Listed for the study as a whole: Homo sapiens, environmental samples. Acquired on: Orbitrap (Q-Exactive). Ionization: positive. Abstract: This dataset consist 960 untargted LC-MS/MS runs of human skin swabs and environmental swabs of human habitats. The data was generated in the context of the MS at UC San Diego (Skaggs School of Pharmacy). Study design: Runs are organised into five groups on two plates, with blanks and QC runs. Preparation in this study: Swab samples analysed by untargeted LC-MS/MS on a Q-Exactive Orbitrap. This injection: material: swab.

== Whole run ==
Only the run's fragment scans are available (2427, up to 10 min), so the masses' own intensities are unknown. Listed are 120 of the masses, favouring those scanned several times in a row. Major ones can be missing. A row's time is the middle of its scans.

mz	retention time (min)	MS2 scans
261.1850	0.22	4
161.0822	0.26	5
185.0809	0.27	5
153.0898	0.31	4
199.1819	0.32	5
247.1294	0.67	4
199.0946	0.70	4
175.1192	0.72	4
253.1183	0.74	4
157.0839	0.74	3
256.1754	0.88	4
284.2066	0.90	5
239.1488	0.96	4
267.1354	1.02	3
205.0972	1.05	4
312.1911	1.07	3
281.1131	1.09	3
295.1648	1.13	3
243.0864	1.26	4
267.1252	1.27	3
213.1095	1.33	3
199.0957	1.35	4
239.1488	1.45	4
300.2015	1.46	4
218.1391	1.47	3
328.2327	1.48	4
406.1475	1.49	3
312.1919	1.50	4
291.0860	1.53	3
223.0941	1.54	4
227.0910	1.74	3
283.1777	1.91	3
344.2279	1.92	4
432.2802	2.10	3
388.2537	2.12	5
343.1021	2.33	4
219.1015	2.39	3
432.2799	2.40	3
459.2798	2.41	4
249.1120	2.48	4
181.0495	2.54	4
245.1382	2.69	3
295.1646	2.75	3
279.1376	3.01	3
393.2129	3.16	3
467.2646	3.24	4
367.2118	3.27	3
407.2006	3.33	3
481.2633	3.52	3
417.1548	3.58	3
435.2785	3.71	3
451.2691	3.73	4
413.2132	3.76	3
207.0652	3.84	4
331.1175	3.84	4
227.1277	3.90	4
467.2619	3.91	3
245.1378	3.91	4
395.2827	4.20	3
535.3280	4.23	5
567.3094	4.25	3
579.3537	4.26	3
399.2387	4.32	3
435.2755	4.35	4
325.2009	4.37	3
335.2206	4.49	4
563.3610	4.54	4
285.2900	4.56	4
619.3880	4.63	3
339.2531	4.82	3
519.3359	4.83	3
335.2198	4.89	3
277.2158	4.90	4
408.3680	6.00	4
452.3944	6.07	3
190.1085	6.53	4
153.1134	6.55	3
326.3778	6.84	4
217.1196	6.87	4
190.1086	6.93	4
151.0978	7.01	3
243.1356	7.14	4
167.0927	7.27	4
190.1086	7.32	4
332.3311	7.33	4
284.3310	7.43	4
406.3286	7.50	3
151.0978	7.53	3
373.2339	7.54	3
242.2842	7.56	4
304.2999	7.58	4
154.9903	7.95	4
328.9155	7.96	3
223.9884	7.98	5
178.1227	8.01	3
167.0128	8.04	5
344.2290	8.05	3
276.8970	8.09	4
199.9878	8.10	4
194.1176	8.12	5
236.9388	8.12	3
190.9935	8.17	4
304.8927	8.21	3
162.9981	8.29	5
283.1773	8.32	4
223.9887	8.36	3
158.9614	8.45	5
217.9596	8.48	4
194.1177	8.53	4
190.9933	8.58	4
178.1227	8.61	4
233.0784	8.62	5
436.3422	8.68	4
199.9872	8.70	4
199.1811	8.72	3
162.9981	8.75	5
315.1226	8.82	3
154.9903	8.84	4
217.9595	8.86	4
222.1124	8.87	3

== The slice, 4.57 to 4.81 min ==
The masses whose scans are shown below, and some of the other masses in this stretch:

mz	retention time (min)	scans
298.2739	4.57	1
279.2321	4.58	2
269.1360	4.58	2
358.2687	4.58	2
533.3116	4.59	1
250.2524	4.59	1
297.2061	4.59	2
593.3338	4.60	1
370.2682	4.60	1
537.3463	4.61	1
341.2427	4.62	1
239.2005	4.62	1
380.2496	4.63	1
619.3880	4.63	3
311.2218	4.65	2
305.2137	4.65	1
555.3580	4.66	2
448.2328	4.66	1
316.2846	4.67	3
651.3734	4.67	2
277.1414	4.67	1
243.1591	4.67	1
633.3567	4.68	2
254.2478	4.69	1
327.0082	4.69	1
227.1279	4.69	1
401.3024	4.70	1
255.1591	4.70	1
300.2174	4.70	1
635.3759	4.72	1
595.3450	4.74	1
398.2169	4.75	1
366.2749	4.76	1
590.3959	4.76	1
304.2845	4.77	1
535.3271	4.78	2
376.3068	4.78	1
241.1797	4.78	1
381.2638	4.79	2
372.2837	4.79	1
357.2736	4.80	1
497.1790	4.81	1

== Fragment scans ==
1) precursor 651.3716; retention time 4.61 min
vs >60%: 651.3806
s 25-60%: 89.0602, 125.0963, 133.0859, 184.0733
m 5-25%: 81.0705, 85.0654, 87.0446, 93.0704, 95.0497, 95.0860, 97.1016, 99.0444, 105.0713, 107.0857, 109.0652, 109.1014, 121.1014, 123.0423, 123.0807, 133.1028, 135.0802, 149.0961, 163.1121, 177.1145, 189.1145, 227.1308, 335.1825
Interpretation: By mass alone: 121.1014 C9H13+, 109.1014 C8H13+, 109.0652 C7H9O+, 107.0857 C8H11+, 99.0444 C5H7O2+, 97.1016 C7H13+, 95.0860 C7H11+, 95.0497 C6H7O+, 93.0704 C7H9+, 89.0602 C4H9O2+, 87.0446 C4H7O2+, 85.0654 C5H9O+, 81.0705 C6H9+. No formula scored well. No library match.

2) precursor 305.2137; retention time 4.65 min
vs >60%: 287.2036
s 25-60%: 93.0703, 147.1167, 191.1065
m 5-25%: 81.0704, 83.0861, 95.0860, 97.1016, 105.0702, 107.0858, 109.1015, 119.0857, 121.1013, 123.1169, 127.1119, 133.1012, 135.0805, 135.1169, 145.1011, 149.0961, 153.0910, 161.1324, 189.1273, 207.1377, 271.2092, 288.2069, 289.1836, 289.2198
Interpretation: Neutral losses: H2O to 287.2036. Tentative formulas, best first: C16H33O3S+, score 0.87. If right, neutral C16H32O3S, [M+H]+. If C16H33O3S+: fragment formulas: 289.1836 C15H29O3S+, 287.2036 C16H31O2S+, 161.1324 C12H17+, 153.0910 C9H13O2+, 149.0961 C10H13O+, 147.1167 C11H15+, 145.1011 C11H13+, 135.1169 C10H15+, 135.0805 C9H11O+, 133.1012 C10H13+, 127.1119 C8H15O+, 123.1169 C9H15+, 121.1013 C9H13+, 119.0857 C9H11+, 109.1015 C8H13+, 107.0858 C8H11+, 105.0702 C8H9+, 97.1016 C7H13+, 95.0860 C7H11+, 93.0703 C7H9+, 83.0861 C6H11+, 81.0704 C6H9+. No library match.

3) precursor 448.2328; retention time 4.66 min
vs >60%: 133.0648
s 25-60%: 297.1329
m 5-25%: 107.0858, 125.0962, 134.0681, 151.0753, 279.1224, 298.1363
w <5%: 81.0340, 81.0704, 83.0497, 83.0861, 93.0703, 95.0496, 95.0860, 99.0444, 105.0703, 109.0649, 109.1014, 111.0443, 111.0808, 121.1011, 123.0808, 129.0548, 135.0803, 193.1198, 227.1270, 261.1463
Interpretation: Likely formula C24H30O7 ([M+NH4]+, ion C24H34NO7+). Confidence 0.87.
Peaks: 81.0340 = C5H5O+ | 107.0858 = C8H11+ | 125.0962 = C8H13O+ | 133.0648 = C9H9O+ | 151.0753 = C9H11O2+ | 279.1224 = C15H19O5+ | 297.1329 = C15H21O6+

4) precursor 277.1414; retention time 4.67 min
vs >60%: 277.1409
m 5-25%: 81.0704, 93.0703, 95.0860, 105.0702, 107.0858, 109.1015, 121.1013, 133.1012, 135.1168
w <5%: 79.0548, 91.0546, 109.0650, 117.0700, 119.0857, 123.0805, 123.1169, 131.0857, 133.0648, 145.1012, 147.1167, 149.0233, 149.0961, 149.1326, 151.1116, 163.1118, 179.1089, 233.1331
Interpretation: Likely formula C14H22O4 ([M+Na]+, ion C14H22NaO4+). Confidence 0.80.
Peaks: 79.0548 = C6H7+ | 81.0704 = C6H9+ | 91.0546 = C7H7+ | 93.0703 = C7H9+ | 95.0860 = C7H11+ | 105.0702 = C8H9+ | 107.0858 = C8H11+ | 109.0650 = C7H9O+ | 109.1015 = C8H13+ | 117.0700 = C9H9+ | 119.0857 = C9H11+ | 121.1013 = C9H13+ | 123.0805 = C8H11O+ | 123.1169 = C9H15+ | 131.0857 = C10H11+ | 133.0648 = C9H9O+ | 133.1012 = C10H13+ | 135.1168 = C10H15+ | 145.1012 = C11H13+ | 147.1167 = C11H15+ | 149.0961 = C10H13O+ | 149.1326 = C11H17+ | 151.1116 = C10H15O+ | 163.1118 = C11H15O+ | 277.1409 = C14H22NaO4+ (precursor)

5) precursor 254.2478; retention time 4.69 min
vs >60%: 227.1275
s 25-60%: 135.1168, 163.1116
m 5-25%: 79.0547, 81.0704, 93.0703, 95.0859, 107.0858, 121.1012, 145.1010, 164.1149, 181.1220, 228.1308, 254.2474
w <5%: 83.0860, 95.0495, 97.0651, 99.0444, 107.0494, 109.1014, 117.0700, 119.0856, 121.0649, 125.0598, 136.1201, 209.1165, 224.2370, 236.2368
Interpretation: The ion is C16H32NO+. Another ion of the same compound would help confirm this. Much of the strong signal is not assigned to this ion.

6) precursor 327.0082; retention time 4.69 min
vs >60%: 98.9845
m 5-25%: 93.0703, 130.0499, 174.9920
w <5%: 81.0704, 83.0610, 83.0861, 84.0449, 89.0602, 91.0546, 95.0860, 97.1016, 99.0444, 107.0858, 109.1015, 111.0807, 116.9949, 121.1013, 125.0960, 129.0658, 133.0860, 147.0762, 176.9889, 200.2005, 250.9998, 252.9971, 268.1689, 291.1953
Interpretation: Tentative composition C9H19Cl3O4P+.

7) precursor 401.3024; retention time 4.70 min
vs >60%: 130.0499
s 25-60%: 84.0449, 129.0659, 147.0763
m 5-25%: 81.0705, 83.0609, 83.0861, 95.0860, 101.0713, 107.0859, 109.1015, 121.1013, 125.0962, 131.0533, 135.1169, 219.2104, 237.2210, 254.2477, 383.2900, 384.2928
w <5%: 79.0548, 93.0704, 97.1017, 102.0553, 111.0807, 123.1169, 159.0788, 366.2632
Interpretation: Likely formula C21H40N2O5 ([M+H]+, ion C21H41N2O5+). Confidence 0.96. Likely class: Carboxylic acids and derivatives.
Candidates for C21H40N2O5 [M+H]+, with the chance of each: 0.09 CCCCCCCCC(O)CCCCCCC(=O)NC(CCC(N)=O)C(=O)O (in silico) | 0.07 3-hydroxyhexadecanoyl glutamine, CCCCCCCCCCCCCC(O)CC(=O)NC(CCC(N)=O)C(=O)O (in silico) | 0.05 NC(=O)CCC(NC(=O)CCCCCCCCCCCCCCCO)C(=O)O (in silico) | 0.79 something else
Peaks: 81.0705 = C6H9+ | 83.0609 = C4H7N2+ | 83.0861 = C6H11+ | 84.0449 = C4H6NO+ | 93.0704 = C7H9+ | 95.0860 = C7H11+ | 97.1017 = C7H13+ | 101.0713 = C4H9N2O+ | 107.0859 = C8H11+ | 109.1015 = C8H13+ | 111.0807 = C7H11O+ | 121.1013 = C9H13+ | 125.0962 = C8H13O+ | 129.0659 = C5H9N2O2+ | 130.0499 = C5H8NO3+ | 135.1169 = C10H15+ | 147.0763 = C5H11N2O3+ | 219.2104 = C16H27+ | 237.2210 = C16H29O+ | 254.2477 = C16H32NO+ | 366.2632 = C21H36NO4+ (H2O + NH3 lost) | 383.2900 = C21H39N2O4+ (H2O lost)

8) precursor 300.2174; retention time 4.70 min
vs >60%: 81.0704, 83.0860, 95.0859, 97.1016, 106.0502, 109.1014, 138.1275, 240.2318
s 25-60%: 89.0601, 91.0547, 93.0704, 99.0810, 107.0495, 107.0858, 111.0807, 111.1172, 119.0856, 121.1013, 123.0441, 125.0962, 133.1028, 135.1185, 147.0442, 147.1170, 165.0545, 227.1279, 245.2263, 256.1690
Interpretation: A weak lead: FA 13:1 amide of serine, C16H29NO4, [M+H]+. Confidence 0.53.
Peaks: 81.0704 = C6H9+ | 83.0860 = C6H11+ | 91.0547 = C7H7+ | 93.0704 = C7H9+ | 95.0859 = C7H11+ | 97.1016 = C7H13+ | 99.0810 = C6H11O+ | 106.0502 = C3H8NO3+ | 107.0495 = C7H7O+ | 107.0858 = C8H11+ | 109.1014 = C8H13+ | 111.0807 = C7H11O+ | 111.1172 = C8H15+ | 119.0856 = C9H11+ | 121.1013 = C9H13+ | 123.0441 = C7H7O2+ | 125.0962 = C8H13O+ | 138.1275 = C9H16N+ | 147.0442 = C9H7O2+ | 147.1170 = C11H15+ | 165.0545 = C9H9O3+ | 227.1279 = C12H19O4+ (C4H11N lost)

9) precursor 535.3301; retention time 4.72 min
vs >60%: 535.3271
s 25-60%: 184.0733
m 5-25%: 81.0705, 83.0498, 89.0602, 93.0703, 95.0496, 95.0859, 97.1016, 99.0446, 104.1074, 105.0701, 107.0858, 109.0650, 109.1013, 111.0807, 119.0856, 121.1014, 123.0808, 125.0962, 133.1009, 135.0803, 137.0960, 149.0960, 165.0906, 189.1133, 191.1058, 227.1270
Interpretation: By mass alone: 133.1009 C10H13+, 123.0808 C8H11O+, 121.1014 C9H13+, 119.0856 C9H11+, 111.0807 C7H11O+, 109.1013 C8H13+, 107.0858 C8H11+, 105.0701 C8H9+, 104.1074 C5H14NO+, 99.0446 C5H7O2+, 97.1016 C7H13+, 95.0859 C7H11+, 95.0496 C6H7O+, 93.0703 C7H9+, 89.0602 C4H9O2+, 83.0498 C5H7O+, 81.0705 C6H9+. No formula scored well. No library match.

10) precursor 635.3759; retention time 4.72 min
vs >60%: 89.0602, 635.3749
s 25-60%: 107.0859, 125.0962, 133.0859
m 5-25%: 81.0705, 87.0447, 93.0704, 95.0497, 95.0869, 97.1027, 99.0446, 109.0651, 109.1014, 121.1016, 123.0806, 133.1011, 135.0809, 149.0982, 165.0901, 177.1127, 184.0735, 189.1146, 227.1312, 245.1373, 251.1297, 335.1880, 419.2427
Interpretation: By mass alone: 135.0809 C9H11O+, 133.1011 C10H13+, 121.1016 C9H13+, 109.1014 C8H13+, 109.0651 C7H9O+, 107.0859 C8H11+, 99.0446 C5H7O2+, 95.0497 C6H7O+, 93.0704 C7H9+, 89.0602 C4H9O2+, 87.0447 C4H7O2+, 81.0705 C6H9+. No formula scored well. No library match.

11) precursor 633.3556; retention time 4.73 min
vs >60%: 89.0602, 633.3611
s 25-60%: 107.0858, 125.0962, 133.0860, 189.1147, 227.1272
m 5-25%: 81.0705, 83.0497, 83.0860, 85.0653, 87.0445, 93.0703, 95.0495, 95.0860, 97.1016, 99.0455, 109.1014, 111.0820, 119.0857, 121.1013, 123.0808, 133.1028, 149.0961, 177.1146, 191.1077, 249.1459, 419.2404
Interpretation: By mass alone: 123.0808 C8H11O+, 121.1013 C9H13+, 119.0857 C9H11+, 109.1014 C8H13+, 107.0858 C8H11+, 97.1016 C7H13+, 95.0860 C7H11+, 95.0495 C6H7O+, 93.0703 C7H9+, 89.0602 C4H9O2+, 87.0445 C4H7O2+, 85.0653 C5H9O+, 83.0860 C6H11+, 83.0497 C5H7O+, 81.0705 C6H9+. No formula scored well. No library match.

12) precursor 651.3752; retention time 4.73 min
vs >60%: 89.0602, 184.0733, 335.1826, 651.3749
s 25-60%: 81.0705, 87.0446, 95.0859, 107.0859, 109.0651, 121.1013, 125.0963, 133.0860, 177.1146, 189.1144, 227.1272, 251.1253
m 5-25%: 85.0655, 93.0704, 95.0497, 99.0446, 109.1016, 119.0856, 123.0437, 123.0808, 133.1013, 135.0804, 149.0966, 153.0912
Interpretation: By mass alone: 149.0966 C10H13O+, 133.1013 C10H13+, 123.0808 C8H11O+, 121.1013 C9H13+, 119.0856 C9H11+, 109.1016 C8H13+, 109.0651 C7H9O+, 107.0859 C8H11+, 99.0446 C5H7O2+, 95.0859 C7H11+, 95.0497 C6H7O+, 93.0704 C7H9+, 89.0602 C4H9O2+, 87.0446 C4H7O2+, 85.0655 C5H9O+, 81.0705 C6H9+. No formula scored well. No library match.

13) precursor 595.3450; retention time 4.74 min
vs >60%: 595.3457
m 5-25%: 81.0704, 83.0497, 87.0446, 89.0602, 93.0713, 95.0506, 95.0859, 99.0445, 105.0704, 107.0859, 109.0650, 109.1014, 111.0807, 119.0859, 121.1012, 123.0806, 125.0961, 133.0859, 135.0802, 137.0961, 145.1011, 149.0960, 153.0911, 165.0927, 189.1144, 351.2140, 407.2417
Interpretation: By mass alone: 145.1011 C11H13+, 121.1012 C9H13+, 119.0859 C9H11+, 111.0807 C7H11O+, 109.1014 C8H13+, 107.0859 C8H11+, 105.0704 C8H9+, 99.0445 C5H7O2+, 95.0859 C7H11+, 89.0602 C4H9O2+, 87.0446 C4H7O2+, 83.0497 C5H7O+, 81.0704 C6H9+. No formula scored well. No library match.

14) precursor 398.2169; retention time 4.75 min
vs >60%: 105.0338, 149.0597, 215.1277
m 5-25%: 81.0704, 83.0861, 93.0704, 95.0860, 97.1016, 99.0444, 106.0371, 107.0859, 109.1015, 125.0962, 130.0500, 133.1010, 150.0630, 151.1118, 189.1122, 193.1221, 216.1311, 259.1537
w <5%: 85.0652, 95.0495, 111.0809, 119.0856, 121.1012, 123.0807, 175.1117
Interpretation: Likely formula C20H28O7 ([M+NH4]+, ion C20H32NO7+). Confidence 0.97.
Candidates for C20H28O7 [M+NH4]+, with the chance of each: 0.20 O=C(O)CCCCCCCC(=O)OCCOCCOC(=O)c1ccccc1 (in silico) | 0.80 something else
Peaks: 81.0704 = C6H9+ | 83.0861 = C6H11+ | 85.0652 = C5H9O+ | 93.0704 = C7H9+ | 95.0495 = C6H7O+ | 95.0860 = C7H11+ | 97.1016 = C7H13+ | 99.0444 = C5H7O2+ | 105.0338 = C7H5O+ | 107.0859 = C8H11+ | 109.1015 = C8H13+ | 119.0856 = C9H11+ | 121.1012 = C9H13+ | 125.0962 = C8H13O+ | 133.1010 = C10H13+ | 149.0597 = C9H9O2+ | 151.1118 = C10H15O+ | 175.1117 = C12H15O+ | 189.1122 = C9H17O4+ | 193.1221 = C12H17O2+ | 215.1277 = C11H19O4+ | 259.1537 = C13H23O5+

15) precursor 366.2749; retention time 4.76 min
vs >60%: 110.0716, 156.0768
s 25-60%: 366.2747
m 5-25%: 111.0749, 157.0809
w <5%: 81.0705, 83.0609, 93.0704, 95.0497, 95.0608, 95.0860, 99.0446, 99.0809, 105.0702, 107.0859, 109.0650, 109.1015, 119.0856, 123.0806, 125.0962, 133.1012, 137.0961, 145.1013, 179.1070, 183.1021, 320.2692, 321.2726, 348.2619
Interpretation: Likely formula C20H35N3O3 ([M+H]+, ion C20H36N3O3+). Confidence 0.97.
Candidates for C20H35N3O3 [M+H]+, with the chance of each: 0.14 C14:0 N-Acyl Histidine, CCCCCCCCCCCCCC(=O)NC(Cc1cnc[nH]1)C(=O)O | 0.86 something else
Peaks: 110.0716 = C5H8N3+ | 156.0768 = C6H10N3O2+ | 320.2692 = C19H34N3O+ (CH2O2 lost) | 366.2747 = C20H36N3O3+ (precursor)

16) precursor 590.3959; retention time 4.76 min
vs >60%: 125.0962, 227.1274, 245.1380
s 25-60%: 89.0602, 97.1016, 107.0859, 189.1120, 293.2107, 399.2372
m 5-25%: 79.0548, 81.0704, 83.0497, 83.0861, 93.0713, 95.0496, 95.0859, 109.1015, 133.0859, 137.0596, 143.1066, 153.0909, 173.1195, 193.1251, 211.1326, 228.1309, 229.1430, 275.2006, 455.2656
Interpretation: By mass alone: 109.1015 C8H13+, 107.0859 C8H11+, 97.1016 C7H13+, 95.0859 C7H11+, 95.0496 C6H7O+, 89.0602 C4H9O2+, 83.0861 C6H11+, 83.0497 C5H7O+, 81.0704 C6H9+, 79.0548 C6H7+. No formula scored well. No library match.

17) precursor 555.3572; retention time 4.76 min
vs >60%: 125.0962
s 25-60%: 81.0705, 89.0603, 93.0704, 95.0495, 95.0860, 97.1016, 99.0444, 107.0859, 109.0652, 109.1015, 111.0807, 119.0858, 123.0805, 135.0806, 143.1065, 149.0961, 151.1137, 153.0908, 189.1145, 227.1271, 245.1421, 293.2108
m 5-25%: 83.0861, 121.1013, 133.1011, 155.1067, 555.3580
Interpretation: By mass alone: 133.1011 C10H13+, 121.1013 C9H13+, 119.0858 C9H11+, 109.1015 C8H13+, 109.0652 C7H9O+, 107.0859 C8H11+, 99.0444 C5H7O2+, 97.1016 C7H13+, 95.0860 C7H11+, 95.0495 C6H7O+, 93.0704 C7H9+, 89.0603 C4H9O2+, 83.0861 C6H11+, 81.0705 C6H9+. No formula scored well. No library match.

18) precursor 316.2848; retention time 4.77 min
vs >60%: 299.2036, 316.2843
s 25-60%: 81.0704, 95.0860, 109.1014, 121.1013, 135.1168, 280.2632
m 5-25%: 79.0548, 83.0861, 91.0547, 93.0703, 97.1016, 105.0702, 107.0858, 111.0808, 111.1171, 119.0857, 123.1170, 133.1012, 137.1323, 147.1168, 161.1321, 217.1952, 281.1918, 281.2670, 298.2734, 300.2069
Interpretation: Tentative composition C18H38NO3+. A better scan would help confirm this. Confidence 0.81.
Peaks: 79.0548 = C6H7+ | 81.0704 = C6H9+ | 83.0861 = C6H11+ | 91.0547 = C7H7+ | 93.0703 = C7H9+ | 95.0860 = C7H11+ | 97.1016 = C7H13+ | 105.0702 = C8H9+ | 107.0858 = C8H11+ | 109.1014 = C8H13+ | 111.0808 = C7H11O+ | 111.1171 = C8H15+ | 119.0857 = C9H11+ | 121.1013 = C9H13+ | 123.1170 = C9H15+ | 133.1012 = C10H13+ | 135.1168 = C10H15+ | 137.1323 = C10H17+ | 147.1168 = C11H15+ | 161.1321 = C12H17+ | 217.1952 = C16H25+ | 280.2632 = C18H34NO+ (2 H2O lost) | 298.2734 = C18H36NO2+ (H2O lost) | 316.2843 = C18H38NO3+ (precursor)

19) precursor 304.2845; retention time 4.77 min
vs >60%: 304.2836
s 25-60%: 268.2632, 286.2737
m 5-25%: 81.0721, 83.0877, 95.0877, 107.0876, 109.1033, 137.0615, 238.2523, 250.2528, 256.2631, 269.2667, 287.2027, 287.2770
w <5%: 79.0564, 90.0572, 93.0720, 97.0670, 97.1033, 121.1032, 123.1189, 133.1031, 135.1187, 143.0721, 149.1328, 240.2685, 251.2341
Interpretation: [M+H]+ of C17H37NO3; a weak lead is N,N-bis(2-hydroxyethyl)tridecan-1-amine oxide, CCCCCCCCCCCCC[N+]([O-])(CCO)CCO or something close to it. A better scan would help confirm this. Confidence 0.58.
Peaks: 149.1328 = C11H17+ | 238.2523 = C16H32N+ | 240.2685 = C16H34N+ (CH2O2 + H2O lost) | 250.2528 = C17H32N+ (3 H2O lost) | 256.2631 = C16H34NO+ (CH4O2 lost) | 268.2632 = C17H34NO+ (2 H2O lost) | 286.2737 = C17H36NO2+ (H2O lost) | 304.2836 = C17H38NO3+ (precursor)

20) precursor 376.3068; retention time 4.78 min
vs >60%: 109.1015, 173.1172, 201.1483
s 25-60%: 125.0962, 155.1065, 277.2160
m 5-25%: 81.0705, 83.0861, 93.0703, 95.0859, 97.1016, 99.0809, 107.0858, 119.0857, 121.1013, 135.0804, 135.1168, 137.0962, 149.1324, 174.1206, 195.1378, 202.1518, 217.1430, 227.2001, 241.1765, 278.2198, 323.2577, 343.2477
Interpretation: Likely formula C20H38O5 ([M+NH4]+, ion C20H42NO5+). Confidence 0.90.
Peaks: 81.0705 = C6H9+ | 83.0861 = C6H11+ | 93.0703 = C7H9+ | 95.0859 = C7H11+ | 97.1016 = C7H13+ | 99.0809 = C6H11O+ | 107.0858 = C8H11+ | 109.1015 = C8H13+ | 119.0857 = C9H11+ | 121.1013 = C9H13+ | 125.0962 = C8H13O+ | 135.0804 = C9H11O+ | 135.1168 = C10H15+ | 137.0962 = C9H13O+ | 149.1324 = C11H17+ | 155.1065 = C9H15O2+ | 173.1172 = C9H17O3+ | 195.1378 = C12H19O2+ | 201.1483 = C11H21O3+ | 217.1430 = C11H21O4+ | 227.2001 = C14H27O2+ | 277.2160 = C18H29O2+ | 323.2577 = C20H35O3+ (2 H2O + NH3 lost)

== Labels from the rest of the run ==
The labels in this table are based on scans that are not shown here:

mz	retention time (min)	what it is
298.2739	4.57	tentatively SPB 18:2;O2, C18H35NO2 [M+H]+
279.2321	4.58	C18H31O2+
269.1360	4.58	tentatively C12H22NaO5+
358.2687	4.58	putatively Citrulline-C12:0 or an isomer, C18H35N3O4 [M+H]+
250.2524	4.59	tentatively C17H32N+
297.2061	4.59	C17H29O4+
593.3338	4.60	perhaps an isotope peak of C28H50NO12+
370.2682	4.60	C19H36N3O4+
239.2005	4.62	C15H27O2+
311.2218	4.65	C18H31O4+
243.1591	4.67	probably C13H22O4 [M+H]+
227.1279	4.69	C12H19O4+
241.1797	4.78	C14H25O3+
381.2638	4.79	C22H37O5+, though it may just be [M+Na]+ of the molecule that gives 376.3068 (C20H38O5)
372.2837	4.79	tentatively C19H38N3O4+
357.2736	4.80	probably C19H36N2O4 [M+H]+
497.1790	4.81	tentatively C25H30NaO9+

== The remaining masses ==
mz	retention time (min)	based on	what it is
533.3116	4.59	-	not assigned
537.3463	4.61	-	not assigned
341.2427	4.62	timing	probably [M+H-NH3]+ of the molecule that gives 358.2687 (putatively Citrulline-C12:0 or an isomer)
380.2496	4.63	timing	probably [M+Na]+ of the molecule that gives 358.2687 (putatively Citrulline-C12:0 or an isomer)
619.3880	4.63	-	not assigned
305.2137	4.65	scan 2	not assigned
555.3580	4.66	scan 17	not assigned
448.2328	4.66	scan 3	probably C24H30O7 [M+NH4]+
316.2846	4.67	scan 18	tentatively C18H38NO3+
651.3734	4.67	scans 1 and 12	not assigned
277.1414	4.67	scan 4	probably C14H22O4 [M+Na]+
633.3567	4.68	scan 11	not assigned
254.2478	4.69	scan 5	probably C16H32NO+ (the spectrum may be mixed)
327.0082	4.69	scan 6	tentatively C9H19Cl3O4P+
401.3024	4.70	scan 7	probably C21H40N2O5 [M+H]+
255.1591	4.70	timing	probably [M+H]+ of the molecule that gives 277.1414 (C14H22O4)
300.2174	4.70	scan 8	tentatively FA 13:1 amide of serine, C16H29NO4 [M+H]+
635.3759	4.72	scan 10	not assigned
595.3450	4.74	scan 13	not assigned
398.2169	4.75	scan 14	probably C20H28O7 [M+NH4]+
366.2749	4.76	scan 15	probably C20H35N3O3 [M+H]+
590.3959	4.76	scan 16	not assigned
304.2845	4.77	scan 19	tentatively N,N-bis(2-hydroxyethyl)tridecan-1-amine oxide or an isomer, C17H37NO3 [M+H]+, usually a lab contaminant
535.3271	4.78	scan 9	not assigned
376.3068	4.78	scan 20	probably C20H38O5 [M+NH4]+

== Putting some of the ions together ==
- At 4.58 min, 3 masses probably come from one molecule, putatively Citrulline-C12:0 or an isomer (C18H35N3O4): 358.2687 [M+H]+, 380.2496 [M+Na]+ and 341.2427 [M+H-NH3]+.
- At 4.67 min, 2 masses probably come from one molecule, C14H22O4: 277.1414 [M+Na]+ and 255.1591 [M+H]+.